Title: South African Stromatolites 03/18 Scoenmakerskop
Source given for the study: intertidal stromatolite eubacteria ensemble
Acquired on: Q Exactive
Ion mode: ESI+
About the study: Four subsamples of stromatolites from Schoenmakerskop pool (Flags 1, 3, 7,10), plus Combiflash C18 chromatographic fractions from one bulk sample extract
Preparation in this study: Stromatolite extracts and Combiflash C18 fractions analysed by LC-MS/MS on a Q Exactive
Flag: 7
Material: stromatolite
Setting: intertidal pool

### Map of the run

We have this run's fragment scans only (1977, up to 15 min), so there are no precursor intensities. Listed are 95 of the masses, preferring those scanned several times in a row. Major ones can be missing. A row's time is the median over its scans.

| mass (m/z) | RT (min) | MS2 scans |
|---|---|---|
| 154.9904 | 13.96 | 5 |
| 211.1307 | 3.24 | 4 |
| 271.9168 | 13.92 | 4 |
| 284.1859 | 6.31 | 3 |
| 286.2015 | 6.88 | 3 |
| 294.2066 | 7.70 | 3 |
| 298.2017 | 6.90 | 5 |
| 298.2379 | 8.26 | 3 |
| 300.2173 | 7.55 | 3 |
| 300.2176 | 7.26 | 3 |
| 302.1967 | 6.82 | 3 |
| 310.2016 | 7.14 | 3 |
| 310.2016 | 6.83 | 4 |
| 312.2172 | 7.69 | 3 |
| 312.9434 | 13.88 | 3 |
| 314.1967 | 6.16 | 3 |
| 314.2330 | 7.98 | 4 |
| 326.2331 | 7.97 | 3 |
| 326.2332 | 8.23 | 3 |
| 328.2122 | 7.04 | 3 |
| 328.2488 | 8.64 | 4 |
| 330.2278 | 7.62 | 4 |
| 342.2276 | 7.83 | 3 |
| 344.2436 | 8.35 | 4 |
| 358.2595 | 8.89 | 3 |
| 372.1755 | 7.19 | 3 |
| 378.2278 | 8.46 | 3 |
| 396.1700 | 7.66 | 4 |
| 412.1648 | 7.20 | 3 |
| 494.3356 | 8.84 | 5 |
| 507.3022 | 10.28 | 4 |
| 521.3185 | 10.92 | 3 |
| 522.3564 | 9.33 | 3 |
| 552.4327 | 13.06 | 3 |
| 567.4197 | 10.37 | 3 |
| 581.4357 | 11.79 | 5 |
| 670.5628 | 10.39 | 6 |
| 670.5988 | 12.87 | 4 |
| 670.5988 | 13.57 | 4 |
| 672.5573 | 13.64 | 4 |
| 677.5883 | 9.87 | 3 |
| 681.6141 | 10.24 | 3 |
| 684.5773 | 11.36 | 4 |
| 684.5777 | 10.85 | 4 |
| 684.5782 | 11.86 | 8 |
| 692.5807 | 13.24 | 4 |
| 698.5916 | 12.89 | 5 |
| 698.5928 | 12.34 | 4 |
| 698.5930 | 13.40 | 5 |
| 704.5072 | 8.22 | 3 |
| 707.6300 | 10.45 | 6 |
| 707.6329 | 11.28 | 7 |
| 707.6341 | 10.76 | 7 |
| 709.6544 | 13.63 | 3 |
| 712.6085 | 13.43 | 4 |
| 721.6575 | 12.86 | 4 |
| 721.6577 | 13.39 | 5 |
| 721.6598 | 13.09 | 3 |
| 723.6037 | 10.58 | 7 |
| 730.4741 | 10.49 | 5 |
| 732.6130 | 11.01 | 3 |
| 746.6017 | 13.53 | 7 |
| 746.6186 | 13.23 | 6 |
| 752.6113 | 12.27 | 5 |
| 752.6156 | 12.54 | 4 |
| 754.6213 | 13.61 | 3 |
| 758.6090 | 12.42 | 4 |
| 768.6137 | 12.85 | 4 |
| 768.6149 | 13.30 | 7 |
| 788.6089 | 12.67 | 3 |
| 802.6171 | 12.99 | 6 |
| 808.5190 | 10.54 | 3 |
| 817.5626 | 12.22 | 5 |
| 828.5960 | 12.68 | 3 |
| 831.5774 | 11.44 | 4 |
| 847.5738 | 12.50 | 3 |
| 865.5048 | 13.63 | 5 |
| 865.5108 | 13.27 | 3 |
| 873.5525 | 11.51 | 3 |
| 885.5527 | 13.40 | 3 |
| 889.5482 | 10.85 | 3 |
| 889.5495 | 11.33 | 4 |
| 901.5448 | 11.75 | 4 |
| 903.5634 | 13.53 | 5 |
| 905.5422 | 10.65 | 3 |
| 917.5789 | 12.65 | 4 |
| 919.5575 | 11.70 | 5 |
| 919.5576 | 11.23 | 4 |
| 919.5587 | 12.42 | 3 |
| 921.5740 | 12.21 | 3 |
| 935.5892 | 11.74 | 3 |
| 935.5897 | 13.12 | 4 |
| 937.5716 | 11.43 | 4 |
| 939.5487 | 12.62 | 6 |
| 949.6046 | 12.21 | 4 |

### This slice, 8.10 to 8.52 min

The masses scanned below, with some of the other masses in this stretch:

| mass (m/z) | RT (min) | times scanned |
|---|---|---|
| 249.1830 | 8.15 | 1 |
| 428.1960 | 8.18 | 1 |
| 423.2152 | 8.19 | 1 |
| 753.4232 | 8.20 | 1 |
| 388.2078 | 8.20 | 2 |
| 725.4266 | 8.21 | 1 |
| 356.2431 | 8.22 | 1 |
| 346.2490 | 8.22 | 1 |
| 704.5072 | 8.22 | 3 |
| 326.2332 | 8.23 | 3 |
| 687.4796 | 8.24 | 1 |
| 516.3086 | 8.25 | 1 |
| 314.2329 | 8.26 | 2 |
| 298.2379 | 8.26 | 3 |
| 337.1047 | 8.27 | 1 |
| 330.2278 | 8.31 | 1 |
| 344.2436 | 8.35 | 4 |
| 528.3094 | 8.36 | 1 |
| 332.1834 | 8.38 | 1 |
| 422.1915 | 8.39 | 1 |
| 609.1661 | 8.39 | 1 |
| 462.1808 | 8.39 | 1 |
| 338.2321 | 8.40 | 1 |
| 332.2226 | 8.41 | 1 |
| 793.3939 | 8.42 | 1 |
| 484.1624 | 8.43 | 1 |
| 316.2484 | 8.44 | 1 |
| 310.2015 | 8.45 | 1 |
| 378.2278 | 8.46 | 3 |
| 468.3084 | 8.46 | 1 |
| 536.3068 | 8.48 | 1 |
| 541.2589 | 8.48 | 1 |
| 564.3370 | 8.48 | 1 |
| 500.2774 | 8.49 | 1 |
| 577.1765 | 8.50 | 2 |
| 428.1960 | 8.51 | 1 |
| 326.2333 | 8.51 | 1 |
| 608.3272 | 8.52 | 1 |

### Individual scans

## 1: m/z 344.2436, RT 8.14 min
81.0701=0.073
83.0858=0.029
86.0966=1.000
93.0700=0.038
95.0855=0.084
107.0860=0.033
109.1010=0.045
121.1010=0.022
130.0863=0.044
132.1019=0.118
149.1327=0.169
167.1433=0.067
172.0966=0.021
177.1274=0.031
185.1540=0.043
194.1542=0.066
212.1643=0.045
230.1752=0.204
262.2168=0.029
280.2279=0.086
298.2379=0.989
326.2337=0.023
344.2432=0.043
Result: Composition C18H34NO5+; not identified further. (p = 1.00).
Annotated peaks: 81.0701 C6H9+; 86.0966 C5H12N+; 95.0855 C7H11+; 109.1010 C8H13+; 130.0863 C6H12NO2+; 132.1019 C6H14NO2+; 149.1327 C11H17+; 167.1433 C11H19O+; 185.1540 C11H21O2+; 194.1542 C12H20NO+; 212.1643 C12H22NO2+; 230.1752 C12H24NO3+; 280.2279 C17H30NO2+ (CH2O2 + H2O lost); 298.2379 C17H32NO3+ (CH2O2 lost); 344.2432 C18H34NO5+ (precursor)

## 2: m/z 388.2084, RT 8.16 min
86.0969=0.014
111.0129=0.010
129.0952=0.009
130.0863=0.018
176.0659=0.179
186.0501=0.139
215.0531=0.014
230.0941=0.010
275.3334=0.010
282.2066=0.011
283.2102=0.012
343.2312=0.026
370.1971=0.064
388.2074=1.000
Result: Precursor loses H2O to 370.1971. Low-mass fragments fit 130.0863 C6H12NO2+, 86.0969 C5H12N+. No confident formula. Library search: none.

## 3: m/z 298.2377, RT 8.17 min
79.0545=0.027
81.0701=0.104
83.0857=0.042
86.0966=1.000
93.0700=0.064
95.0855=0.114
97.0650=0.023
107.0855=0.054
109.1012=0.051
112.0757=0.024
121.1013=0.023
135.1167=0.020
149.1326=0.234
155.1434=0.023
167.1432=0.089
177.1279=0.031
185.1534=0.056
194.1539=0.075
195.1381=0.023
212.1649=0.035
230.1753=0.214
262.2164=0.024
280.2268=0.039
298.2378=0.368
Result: Composition C17H32NO3+; not identified further. (p = 1.00).
Annotated peaks: 81.0701 C6H9+; 83.0857 C6H11+; 86.0966 C5H12N+; 93.0700 C7H9+; 95.0855 C7H11+; 107.0855 C8H11+; 109.1012 C8H13+; 149.1326 C11H17+; 167.1432 C11H19O+; 185.1534 C11H21O2+; 194.1539 C12H20NO+; 230.1753 C12H24NO3+ (C5H8 lost); 298.2378 C17H32NO3+ (precursor)

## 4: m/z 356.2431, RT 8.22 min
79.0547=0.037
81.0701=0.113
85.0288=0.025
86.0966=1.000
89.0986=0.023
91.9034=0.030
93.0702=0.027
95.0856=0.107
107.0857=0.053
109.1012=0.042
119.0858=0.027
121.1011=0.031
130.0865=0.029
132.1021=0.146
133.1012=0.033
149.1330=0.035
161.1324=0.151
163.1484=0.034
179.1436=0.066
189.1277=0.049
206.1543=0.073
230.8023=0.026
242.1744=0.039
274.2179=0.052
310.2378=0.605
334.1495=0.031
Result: Ion C19H34NO5+, likely [M+H]+ of C19H33NO5; structure open. (p = 0.82).
Annotated peaks: 81.0701 C6H9+; 86.0966 C5H12N+; 95.0856 C7H11+; 107.0857 C8H11+; 109.1012 C8H13+; 132.1021 C6H14NO2+; 161.1324 C12H17+; 179.1436 C12H19O+; 189.1277 C13H17O+; 206.1543 C13H20NO+; 310.2378 C18H32NO3+ (CH2O2 lost)

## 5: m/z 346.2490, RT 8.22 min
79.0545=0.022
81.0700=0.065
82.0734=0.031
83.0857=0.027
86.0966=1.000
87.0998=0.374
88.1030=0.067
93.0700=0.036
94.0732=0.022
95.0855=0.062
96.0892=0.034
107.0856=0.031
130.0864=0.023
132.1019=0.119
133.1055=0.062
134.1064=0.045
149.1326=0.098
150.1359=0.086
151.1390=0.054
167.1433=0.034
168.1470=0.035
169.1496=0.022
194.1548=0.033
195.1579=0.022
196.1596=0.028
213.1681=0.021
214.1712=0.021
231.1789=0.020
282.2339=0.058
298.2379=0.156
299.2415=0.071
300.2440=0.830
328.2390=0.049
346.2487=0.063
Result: Ion C20H32N3O2+, likely [M+H]+ of C20H31N3O2; structure open. (p = 0.76).
Annotated peaks: 81.0700 C6H9+; 86.0966 C5H12N+; 95.0855 C7H11+; 132.1019 C6H14NO2+; 149.1326 C11H17+; 300.2440 C19H30N3+ (CH2O2 lost); 328.2390 C20H30N3O+ (H2O lost); 346.2487 C20H32N3O2+ (precursor)

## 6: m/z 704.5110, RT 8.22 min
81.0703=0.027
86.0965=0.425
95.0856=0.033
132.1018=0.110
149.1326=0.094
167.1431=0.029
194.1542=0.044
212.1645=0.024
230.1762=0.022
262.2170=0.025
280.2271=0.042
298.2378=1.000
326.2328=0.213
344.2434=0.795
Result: Candidate ion formulas, none certain: C41H70NO8+, score 0.87. Top candidate: [M+H]+ of C41H69NO8. Assuming C41H70NO8+: fragments: 344.2434 C18H34NO5+, 326.2328 C18H32NO4+, 298.2378 C17H32NO3+, 280.2271 C17H30NO2+, 194.1542 C12H20NO+, 149.1326 C11H17+, 132.1018 C6H14NO2+, 86.0965 C5H12N+. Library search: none.

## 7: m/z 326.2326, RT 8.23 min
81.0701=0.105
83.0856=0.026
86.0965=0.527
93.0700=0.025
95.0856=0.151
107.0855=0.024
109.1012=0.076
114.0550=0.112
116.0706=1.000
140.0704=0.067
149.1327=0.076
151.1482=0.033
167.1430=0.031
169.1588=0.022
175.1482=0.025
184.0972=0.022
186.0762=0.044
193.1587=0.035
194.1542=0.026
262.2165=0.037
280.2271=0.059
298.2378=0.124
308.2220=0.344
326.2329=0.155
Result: Composition C18H32NO4+; not identified further. (p = 1.00).
Annotated peaks: 81.0701 C6H9+; 86.0965 C5H12N+; 95.0856 C7H11+; 109.1012 C8H13+; 114.0550 C5H8NO2+; 116.0706 C5H10NO2+; 140.0704 C7H10NO2+; 149.1327 C11H17+; 186.0762 C8H12NO4+; 280.2271 C17H30NO2+ (CH2O2 lost); 298.2378 C17H32NO3+ (CO lost); 308.2220 C18H30NO3+ (H2O lost); 326.2329 C18H32NO4+ (precursor)

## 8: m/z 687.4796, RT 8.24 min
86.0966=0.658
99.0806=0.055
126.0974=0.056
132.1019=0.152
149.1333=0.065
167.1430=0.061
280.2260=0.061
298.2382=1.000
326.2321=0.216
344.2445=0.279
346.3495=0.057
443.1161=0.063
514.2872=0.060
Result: Low-mass fragments fit 167.1430 C11H19O+, 132.1019 C6H14NO2+, 99.0806 C6H11O+, 86.0966 C5H12N+. No confident formula. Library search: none.

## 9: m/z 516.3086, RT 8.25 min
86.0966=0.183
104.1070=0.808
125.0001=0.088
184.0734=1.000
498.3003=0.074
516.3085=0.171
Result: LPC 18:4, C26H46NO7P, [M+H]+; lysophosphatidylcholine by its class-specific fragments. Double-bond position and branching are not determined.
Annotated peaks: 86.0966 C5H12N+; 104.1070 C5H14NO+; 125.0001 C2H6O4P+; 184.0734 C5H15NO4P+; 498.3003 C26H45NO6P+ (H2O lost); 516.3085 C26H47NO7P+ (precursor)

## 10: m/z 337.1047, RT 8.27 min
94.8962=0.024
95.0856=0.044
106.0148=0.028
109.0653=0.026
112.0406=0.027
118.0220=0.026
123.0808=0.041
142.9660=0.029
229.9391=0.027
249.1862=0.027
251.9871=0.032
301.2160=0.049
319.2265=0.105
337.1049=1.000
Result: Low-mass fragments fit 123.0808 C8H11O+, 109.0653 C7H9O+, 95.0856 C7H11+. No confident formula. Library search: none.

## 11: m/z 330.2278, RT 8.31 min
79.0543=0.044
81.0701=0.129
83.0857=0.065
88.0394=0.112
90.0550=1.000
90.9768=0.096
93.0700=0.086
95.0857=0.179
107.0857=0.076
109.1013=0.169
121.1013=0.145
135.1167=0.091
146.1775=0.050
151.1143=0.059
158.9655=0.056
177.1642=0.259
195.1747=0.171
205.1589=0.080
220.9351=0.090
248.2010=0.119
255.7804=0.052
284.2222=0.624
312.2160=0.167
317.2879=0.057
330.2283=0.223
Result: Ion C17H32NO5+, likely [M+H]+ of C17H31NO5; structure open. (p = 0.97).
Structure candidates for C17H31NO5 [M+H]+, most likely first: 14-[[(1S)-1-carboxyethyl]amino]-14-oxotetradecanoic acid, CC(NC(=O)CCCCCCCCCCCCC(=O)O)C(=O)O (in silico): 17%; none of these: 83%
Annotated peaks: 79.0543 C6H7+; 81.0701 C6H9+; 83.0857 C6H11+; 88.0394 C3H6NO2+; 90.0550 C3H8NO2+; 93.0700 C7H9+; 95.0857 C7H11+; 107.0857 C8H11+; 109.1013 C8H13+; 121.1013 C9H13+; 135.1167 C10H15+; 177.1642 C13H21+; 195.1747 C13H23O+; 205.1589 C14H21O+; 248.2010 C16H26NO+; 284.2222 C16H30NO3+ (CH2O2 lost); 330.2283 C17H32NO5+ (precursor)

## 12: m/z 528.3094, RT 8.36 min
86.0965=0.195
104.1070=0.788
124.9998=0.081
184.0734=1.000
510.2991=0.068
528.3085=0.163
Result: Fragments are those of a lysophosphatidylcholine. Mass fits LPC 19:5, C27H46NO7P, as [M+H]+.
Annotated peaks: 86.0965 C5H12N+; 104.1070 C5H14NO+; 124.9998 C2H6O4P+; 184.0734 C5H15NO4P+; 510.2991 C27H45NO6P+ (H2O lost); 528.3085 C27H47NO7P+ (precursor)

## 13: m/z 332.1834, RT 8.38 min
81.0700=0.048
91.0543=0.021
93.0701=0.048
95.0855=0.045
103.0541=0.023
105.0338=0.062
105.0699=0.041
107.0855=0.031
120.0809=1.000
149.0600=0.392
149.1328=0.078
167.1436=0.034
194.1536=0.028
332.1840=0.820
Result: Composition C17H27NNaO4+; not identified further. Another ion of the same compound would help confirm this. (p = 0.96).
Annotated peaks: 81.0700 C6H9+; 93.0701 C7H9+; 95.0855 C7H11+; 105.0338 C7H5O+; 105.0699 C8H9+; 120.0809 C8H10N+; 149.0600 C9H9O2+; 149.1328 C11H17+; 332.1840 C17H27NNaO4+ (precursor)

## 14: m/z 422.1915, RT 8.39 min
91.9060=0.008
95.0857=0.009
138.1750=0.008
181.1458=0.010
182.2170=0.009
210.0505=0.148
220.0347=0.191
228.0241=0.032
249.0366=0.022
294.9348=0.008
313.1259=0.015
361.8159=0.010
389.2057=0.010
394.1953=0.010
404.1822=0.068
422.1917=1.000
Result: Candidate ion formulas, none certain: C16H34NNaO8P+, score 0.82; C22H33NO3PS+, score 0.10. Top candidate: [M+Na]+ of C16H34NO8P. Assuming C16H34NNaO8P+: fragment formulas: 404.1822 C16H32NNaO7P+, 228.0241 C3H12NNaO7P+, 220.0347 C5H12NNaO5P+, 210.0505 C4H14NNaO5P+, 95.0857 C7H11+. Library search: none.

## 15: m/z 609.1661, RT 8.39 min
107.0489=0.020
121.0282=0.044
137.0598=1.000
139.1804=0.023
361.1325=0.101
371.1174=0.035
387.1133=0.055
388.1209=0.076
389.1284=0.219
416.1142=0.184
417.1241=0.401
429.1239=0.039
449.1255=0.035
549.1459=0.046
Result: Candidate ion formulas, none certain: C37H25N2O7+, score 0.25. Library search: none.

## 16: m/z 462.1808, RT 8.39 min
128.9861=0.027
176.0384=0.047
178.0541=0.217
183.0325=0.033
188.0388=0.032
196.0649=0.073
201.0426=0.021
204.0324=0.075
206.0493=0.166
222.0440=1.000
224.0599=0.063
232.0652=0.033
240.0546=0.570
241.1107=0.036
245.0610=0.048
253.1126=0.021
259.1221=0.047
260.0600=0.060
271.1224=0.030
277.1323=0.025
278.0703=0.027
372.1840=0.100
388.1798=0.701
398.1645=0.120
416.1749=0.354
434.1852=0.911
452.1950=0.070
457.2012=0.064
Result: Precursor loses CO to 434.1852, CH2O2 to 416.1749, CH2O2 + H2O to 398.1645, C2H2O3 to 388.1798. No confident formula. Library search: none.

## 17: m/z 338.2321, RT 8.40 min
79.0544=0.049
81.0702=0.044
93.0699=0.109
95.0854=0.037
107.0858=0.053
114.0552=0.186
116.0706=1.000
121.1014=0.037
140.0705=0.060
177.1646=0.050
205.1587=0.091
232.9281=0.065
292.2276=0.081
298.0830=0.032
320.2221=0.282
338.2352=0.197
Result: Ion C19H32NO4+, likely [M+H]+ of C19H31NO4; structure open. (p = 0.85).
Annotated peaks: 79.0544 C6H7+; 81.0702 C6H9+; 93.0699 C7H9+; 107.0858 C8H11+; 114.0552 C5H8NO2+; 116.0706 C5H10NO2+; 140.0705 C7H10NO2+; 177.1646 C13H21+; 205.1587 C14H21O+; 292.2276 C18H30NO2+ (CH2O2 lost); 320.2221 C19H30NO3+ (H2O lost); 338.2352 C19H32NO4+ (precursor)

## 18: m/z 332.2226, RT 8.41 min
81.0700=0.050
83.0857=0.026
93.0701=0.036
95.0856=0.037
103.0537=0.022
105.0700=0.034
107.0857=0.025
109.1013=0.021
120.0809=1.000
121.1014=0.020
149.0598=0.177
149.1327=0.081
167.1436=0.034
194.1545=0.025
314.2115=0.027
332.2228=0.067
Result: Composition C20H30NO3+; not identified further. (p = 1.00).
Annotated peaks: 81.0700 C6H9+; 120.0809 C8H10N+; 149.0598 C9H9O2+; 149.1327 C11H17+; 332.2228 C20H30NO3+ (precursor)

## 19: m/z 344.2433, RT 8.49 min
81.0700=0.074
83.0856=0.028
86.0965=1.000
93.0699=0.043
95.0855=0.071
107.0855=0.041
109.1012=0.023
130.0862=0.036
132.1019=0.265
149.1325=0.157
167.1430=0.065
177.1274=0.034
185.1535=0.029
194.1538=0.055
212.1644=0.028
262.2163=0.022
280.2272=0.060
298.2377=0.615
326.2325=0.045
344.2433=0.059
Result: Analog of 3-hydroxydecanoyl leucine (CCCCCCCC(O)CC(=O)NC(CC(C)C)C(=O)O); mass difference +42.0106, +C2H2O. Ion C18H34NO5+, neutral C18H33NO5. The scaffold is a hypothesis.
Annotated peaks: 81.0700 C6H9+; 83.0856 C6H11+; 86.0965 C5H12N+; 93.0699 C7H9+; 95.0855 C7H11+; 107.0855 C8H11+; 109.1012 C8H13+; 130.0862 C6H12NO2+; 132.1019 C6H14NO2+; 177.1274 C12H17O+; 280.2272 C17H30NO2+ (CH2O2 + H2O lost); 298.2377 C17H32NO3+ (CH2O2 lost); 326.2325 C18H32NO4+ (H2O lost); 344.2433 C18H34NO5+ (precursor)

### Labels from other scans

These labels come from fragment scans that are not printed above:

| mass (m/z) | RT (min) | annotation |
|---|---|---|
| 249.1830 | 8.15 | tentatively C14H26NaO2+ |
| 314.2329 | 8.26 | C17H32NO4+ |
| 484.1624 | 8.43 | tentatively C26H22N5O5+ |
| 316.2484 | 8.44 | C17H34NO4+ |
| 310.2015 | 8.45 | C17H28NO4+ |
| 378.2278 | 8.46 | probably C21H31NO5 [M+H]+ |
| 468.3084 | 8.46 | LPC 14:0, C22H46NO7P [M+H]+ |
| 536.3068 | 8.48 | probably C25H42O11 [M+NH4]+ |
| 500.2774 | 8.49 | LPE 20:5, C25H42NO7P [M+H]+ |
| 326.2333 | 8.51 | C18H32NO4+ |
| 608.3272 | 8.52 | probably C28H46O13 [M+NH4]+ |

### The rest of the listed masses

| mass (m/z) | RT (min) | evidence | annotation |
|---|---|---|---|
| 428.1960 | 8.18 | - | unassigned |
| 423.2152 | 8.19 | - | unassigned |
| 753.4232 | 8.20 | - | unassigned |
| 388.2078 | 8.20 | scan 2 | unassigned |
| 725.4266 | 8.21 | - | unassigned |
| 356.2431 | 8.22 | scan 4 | probably C19H33NO5 [M+H]+ |
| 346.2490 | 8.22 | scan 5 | probably C20H31N3O2 [M+H]+ |
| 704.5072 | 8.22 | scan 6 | unassigned |
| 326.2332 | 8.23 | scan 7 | C18H32NO4+ |
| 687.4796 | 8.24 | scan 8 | unassigned |
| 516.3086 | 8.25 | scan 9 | LPC 18:4, C26H46NO7P [M+H]+ |
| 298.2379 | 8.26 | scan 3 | C17H32NO3+ |
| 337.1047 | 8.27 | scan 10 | unassigned |
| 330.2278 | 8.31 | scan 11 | probably C17H31NO5 [M+H]+ |
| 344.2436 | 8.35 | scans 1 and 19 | C18H34NO5+ |
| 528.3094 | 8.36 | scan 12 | LPC 19:5, C27H46NO7P [M+H]+ |
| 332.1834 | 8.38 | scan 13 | probably C17H27NNaO4+ |
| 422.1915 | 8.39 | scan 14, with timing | probably [M+2Na-H]+ of the molecule that gives 378.2278 (C21H31NO5) |
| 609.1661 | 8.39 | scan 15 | unassigned |
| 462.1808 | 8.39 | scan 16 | unassigned |
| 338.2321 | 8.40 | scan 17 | probably C19H31NO4 [M+H]+ |
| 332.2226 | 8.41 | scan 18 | C20H30NO3+ |
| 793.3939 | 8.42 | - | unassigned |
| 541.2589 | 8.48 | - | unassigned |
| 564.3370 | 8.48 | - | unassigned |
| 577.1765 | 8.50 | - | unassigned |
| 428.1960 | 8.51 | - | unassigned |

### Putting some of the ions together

- At 8.46 min, 2 masses probably come from one molecule, C21H31NO5: 378.2278 [M+H]+ and 422.1915 [M+2Na-H]+.